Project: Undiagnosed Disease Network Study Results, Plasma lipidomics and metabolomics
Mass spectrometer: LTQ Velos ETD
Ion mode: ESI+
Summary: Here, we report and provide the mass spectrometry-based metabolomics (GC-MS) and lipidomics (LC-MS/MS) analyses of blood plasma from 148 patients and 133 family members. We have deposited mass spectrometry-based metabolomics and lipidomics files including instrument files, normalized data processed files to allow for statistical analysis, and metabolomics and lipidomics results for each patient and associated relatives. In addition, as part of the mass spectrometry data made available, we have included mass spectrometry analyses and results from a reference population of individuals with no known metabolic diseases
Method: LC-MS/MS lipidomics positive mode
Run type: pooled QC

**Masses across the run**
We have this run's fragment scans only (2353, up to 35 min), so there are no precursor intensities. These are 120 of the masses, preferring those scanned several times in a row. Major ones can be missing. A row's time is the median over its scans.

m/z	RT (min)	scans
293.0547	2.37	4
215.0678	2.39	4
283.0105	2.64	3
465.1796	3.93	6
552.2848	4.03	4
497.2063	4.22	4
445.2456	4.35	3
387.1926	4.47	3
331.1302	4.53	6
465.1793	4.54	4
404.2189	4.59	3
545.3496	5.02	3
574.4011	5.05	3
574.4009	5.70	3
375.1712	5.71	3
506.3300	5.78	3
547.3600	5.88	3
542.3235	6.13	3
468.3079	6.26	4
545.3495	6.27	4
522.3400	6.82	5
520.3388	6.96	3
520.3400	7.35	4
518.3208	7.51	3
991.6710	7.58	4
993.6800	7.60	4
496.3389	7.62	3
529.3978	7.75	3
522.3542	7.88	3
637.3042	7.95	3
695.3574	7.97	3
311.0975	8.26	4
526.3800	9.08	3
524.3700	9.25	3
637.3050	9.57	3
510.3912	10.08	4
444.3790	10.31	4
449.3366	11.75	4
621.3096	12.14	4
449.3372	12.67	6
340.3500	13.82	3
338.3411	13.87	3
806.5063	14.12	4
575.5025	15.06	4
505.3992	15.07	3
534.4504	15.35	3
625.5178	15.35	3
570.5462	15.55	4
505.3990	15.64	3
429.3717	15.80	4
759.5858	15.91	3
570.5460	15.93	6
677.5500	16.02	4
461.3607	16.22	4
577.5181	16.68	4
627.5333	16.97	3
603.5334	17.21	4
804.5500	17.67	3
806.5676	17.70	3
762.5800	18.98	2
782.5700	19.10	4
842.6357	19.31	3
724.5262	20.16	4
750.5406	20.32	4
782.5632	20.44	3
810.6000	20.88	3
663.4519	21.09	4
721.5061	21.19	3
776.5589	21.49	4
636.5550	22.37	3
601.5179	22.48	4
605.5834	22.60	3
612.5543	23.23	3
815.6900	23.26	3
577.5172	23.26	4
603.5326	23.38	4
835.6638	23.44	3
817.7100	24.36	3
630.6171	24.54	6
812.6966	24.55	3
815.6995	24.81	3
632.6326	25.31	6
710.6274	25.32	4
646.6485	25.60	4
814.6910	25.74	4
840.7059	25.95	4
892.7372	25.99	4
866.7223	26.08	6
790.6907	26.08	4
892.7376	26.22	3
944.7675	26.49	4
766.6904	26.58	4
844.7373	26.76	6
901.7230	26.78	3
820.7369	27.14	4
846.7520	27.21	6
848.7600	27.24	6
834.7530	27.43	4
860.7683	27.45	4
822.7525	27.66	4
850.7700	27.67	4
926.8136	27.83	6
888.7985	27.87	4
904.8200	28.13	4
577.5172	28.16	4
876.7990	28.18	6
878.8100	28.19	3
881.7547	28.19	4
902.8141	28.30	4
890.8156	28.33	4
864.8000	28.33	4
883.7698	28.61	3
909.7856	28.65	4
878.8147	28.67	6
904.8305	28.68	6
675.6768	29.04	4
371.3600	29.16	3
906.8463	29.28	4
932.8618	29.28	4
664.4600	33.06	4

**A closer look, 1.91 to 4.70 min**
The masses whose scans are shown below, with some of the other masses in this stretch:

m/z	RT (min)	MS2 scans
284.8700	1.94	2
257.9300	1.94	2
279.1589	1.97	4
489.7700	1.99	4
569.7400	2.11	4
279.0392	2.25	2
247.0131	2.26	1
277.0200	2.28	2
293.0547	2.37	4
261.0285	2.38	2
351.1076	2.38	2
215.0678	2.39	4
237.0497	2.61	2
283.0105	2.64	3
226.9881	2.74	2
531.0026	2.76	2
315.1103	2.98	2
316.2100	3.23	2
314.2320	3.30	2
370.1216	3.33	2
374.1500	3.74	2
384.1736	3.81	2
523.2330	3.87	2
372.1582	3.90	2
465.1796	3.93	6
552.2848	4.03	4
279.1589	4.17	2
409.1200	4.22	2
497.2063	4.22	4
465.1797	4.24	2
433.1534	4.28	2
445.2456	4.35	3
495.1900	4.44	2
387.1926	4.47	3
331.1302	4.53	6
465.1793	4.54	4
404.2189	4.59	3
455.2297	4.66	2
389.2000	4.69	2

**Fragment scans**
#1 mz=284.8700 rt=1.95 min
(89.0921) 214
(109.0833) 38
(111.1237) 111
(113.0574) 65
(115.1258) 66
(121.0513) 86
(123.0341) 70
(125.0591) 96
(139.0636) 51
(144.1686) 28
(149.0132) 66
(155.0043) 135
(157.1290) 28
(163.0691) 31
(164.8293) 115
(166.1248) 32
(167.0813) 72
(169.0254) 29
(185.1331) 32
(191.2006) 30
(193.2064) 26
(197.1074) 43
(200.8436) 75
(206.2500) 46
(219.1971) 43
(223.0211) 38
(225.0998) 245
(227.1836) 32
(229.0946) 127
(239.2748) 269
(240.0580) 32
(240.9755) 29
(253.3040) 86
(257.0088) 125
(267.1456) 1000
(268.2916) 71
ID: Likely inorganic or metal-containing ion. A better scan would help confirm this. Estimated probability 0.78.

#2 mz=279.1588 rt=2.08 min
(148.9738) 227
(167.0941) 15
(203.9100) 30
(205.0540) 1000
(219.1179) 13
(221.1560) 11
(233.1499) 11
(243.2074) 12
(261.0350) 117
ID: Tentative composition C16H23O4+. A better scan would help confirm this. Some main peaks are unassigned, so the spectrum may be mixed.

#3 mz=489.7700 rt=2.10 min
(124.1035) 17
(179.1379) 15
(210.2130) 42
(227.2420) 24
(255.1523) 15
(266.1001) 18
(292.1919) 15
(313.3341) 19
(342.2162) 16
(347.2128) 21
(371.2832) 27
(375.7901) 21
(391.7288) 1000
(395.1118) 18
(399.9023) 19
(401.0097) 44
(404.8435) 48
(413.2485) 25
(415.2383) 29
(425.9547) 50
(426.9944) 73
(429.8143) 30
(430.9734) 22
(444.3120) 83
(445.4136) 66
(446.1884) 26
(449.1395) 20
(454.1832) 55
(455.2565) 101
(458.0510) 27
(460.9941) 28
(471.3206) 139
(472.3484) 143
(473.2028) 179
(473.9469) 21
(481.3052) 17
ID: Likely inorganic or metal-containing ion. A better scan would help confirm this. Estimated probability 0.78.

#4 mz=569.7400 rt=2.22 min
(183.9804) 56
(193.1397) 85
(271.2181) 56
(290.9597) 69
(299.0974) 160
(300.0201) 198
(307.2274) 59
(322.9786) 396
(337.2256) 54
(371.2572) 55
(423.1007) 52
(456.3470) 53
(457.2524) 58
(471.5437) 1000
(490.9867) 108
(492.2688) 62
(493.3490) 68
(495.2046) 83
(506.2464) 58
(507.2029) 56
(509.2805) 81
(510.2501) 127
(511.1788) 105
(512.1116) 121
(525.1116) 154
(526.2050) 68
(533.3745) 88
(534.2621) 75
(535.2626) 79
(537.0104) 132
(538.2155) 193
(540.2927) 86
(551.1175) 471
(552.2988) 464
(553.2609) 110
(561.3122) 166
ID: Likely inorganic or metal-containing ion. A better scan would help confirm this. Estimated probability 0.78.

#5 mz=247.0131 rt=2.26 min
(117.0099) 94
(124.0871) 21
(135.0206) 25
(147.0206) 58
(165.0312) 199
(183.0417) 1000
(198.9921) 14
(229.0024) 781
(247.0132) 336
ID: Likely formula C5H12O7P2 ([M+H]+, ion C5H13O7P2+).

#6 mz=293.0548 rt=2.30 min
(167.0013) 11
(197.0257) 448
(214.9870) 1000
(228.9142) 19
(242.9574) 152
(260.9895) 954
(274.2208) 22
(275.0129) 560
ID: Likely inorganic or metal-containing ion. A better scan would help confirm this. Estimated probability 0.78.

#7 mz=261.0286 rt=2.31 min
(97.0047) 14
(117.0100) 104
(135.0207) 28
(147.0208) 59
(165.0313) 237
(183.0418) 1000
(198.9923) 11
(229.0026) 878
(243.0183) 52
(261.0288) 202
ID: Likely metal adduct ion. Estimated probability 0.72.

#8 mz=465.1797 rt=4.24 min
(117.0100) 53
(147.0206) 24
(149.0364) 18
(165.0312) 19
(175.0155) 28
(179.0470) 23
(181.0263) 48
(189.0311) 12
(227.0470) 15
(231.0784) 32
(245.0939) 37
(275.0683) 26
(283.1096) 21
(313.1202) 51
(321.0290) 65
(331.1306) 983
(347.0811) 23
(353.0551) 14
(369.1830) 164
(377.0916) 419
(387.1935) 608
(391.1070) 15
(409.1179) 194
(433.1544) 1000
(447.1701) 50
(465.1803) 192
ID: Formula candidates: C20H35O8P2+ 0.55. If right, neutral C20H34O8P2, [M+H]+. Assuming C20H35O8P2+: fragments: 447.1701 C20H33O7P2+, 433.1544 C19H31O7P2+, 409.1179 C16H27O8P2+, 377.0916 C15H23O7P2+, 369.1830 C19H30O5P+, 321.0290 C11H15O7P2+, 313.1202 C15H22O5P+, 181.0263 C5H10O5P+. Losses from the precursor: CH4O to 433.1544, C4H8 to 409.1179.

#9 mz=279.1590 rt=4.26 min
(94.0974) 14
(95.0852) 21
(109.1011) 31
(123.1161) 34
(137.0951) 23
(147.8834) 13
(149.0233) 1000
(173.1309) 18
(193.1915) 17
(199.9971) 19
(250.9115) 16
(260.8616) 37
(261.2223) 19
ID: [M+H]+ of C16H22O4; a weak lead is Dibutyl phthalate, CCCCOC(=O)c1ccccc1C(=O)OCCCC or something close to it. Estimated probability 0.51. Likely class: Benzene and substituted derivatives.
Annotated peaks: 149.0233 C8H5O3+

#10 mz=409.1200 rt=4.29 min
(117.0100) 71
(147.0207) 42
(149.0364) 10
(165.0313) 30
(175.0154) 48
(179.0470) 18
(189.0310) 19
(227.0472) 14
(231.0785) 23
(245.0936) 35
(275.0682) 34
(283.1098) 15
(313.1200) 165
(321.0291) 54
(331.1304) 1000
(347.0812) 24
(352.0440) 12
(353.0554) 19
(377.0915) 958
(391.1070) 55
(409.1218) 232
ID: Likely metal adduct ion. Estimated probability 0.80.

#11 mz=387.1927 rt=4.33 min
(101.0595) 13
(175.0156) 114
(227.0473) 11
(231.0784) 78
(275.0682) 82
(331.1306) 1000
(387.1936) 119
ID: Formula candidates: C19H32O6P+ 0.41. Losses from the precursor: C4H8 to 331.1306.

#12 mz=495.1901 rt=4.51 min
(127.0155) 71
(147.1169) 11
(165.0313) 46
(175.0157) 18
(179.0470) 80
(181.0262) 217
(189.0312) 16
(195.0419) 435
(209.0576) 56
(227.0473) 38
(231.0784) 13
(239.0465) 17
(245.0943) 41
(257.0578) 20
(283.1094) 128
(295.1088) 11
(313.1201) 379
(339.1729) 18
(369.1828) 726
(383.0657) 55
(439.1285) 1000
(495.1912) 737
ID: Formula candidates: C21H37O9P2+ 0.83. If right, neutral C21H36O9P2, [M+H]+. Assuming C21H37O9P2+: assigned ions: 439.1285 C17H29O9P2+, 383.0657 C13H21O9P2+, 369.1828 C19H30O5P+, 313.1201 C15H22O5P+, 283.1094 C14H20O4P+, 245.0943 C11H18O4P+, 209.0576 C7H14O5P+, 195.0419 C6H12O5P+, 181.0262 C5H10O5P+, 179.0470 C6H12O4P+, 165.0313 C5H10O4P+, 127.0155 C2H8O4P+. Losses from the precursor: C4H8 to 439.1285.

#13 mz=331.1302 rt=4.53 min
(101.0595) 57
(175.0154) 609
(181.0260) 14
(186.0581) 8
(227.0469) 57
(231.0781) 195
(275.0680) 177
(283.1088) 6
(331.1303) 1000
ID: Tentative composition C15H24O6P+. Estimated probability 0.50.
Annotated peaks: 101.0595 C5H9O2+; 175.0154 C6H8O4P+; 227.0469 C10H12O4P+; 231.0781 C10H16O4P+; 275.0680 C11H16O6P+ (C4H8 lost); 331.1303 C15H24O6P+ precursor
Structure candidates for C15H23O6P [M+H]+, most likely first: CCCCOP(=O)(OCC1(CO)COC1)Oc1ccccc1 (in silico) 15%; other 85%

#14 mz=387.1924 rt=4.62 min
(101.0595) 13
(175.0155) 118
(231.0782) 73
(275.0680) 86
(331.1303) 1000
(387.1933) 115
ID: Tentative composition C22H23N6O+. May be an in-source fragment. Estimated probability 0.77.
Annotated peaks: 331.1303 C18H15N6O+ (C4H8 lost); 387.1933 C22H23N6O+ precursor

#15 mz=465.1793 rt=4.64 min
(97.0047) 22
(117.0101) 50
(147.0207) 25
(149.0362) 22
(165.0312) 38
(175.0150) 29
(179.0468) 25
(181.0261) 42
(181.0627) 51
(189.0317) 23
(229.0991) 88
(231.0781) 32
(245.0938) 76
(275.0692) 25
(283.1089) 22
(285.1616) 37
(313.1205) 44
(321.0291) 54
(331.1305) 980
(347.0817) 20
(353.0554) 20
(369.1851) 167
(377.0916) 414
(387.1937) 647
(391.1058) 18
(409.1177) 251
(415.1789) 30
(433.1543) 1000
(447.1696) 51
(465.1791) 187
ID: Losses from the precursor: CH4O to 433.1543, C4H8 to 409.1177.

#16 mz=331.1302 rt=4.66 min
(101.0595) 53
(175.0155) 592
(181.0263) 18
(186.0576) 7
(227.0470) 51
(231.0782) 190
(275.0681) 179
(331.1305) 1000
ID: Tentative composition C15H24O6P+. Estimated probability 0.50.
Annotated peaks: 101.0595 C5H9O2+; 175.0155 C6H8O4P+; 227.0470 C10H12O4P+; 231.0782 C10H16O4P+; 275.0681 C11H16O6P+ (C4H8 lost); 331.1305 C15H24O6P+ precursor
Structure candidates for C15H23O6P [M+H]+, most likely first: CCCCOP(=O)(OCC1(CO)COC1)Oc1ccccc1 (in silico) 15%; other 85%

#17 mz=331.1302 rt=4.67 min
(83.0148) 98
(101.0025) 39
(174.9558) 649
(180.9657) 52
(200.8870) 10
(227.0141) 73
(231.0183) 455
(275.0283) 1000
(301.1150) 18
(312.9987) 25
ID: Tentative composition C18H15N6O+. May be an in-source fragment. Some main peaks are unassigned, so the spectrum may be mixed.

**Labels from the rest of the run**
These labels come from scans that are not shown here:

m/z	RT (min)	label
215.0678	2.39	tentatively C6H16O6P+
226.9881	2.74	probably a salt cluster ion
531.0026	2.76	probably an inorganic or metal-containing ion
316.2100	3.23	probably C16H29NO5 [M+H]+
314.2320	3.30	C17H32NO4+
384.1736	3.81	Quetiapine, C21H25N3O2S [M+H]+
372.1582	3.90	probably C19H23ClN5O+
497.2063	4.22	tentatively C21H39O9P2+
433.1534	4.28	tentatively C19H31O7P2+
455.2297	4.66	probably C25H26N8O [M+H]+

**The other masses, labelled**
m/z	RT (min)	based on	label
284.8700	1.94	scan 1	probably an inorganic or metal-containing ion
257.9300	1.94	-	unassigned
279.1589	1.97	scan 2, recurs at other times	tentatively C16H23O4+ (the spectrum may be mixed) (perhaps background, or a peak's tail)
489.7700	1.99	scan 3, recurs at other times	probably an inorganic or metal-containing ion (perhaps background, or a peak's tail)
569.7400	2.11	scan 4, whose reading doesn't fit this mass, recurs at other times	unassigned (perhaps background, or a peak's tail)
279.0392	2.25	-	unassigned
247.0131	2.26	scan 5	probably C5H12O7P2 [M+H]+
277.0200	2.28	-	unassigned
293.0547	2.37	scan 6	probably an inorganic or metal-containing ion
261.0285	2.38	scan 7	probably a metal adduct ion
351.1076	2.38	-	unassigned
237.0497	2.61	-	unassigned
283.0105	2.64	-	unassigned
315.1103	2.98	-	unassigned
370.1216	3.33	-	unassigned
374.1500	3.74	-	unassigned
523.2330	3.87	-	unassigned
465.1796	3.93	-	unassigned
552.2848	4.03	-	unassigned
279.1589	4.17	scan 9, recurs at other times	tentatively Dibutyl phthalate or an isomer, C16H22O4 [M+H]+, usually a lab contaminant (perhaps background, or a peak's tail)
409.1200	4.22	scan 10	probably a metal adduct ion
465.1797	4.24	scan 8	unassigned
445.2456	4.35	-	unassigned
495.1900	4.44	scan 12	unassigned
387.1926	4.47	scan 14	tentatively C22H23N6O+
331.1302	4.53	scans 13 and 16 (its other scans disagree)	tentatively C15H24O6P+
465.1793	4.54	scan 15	unassigned
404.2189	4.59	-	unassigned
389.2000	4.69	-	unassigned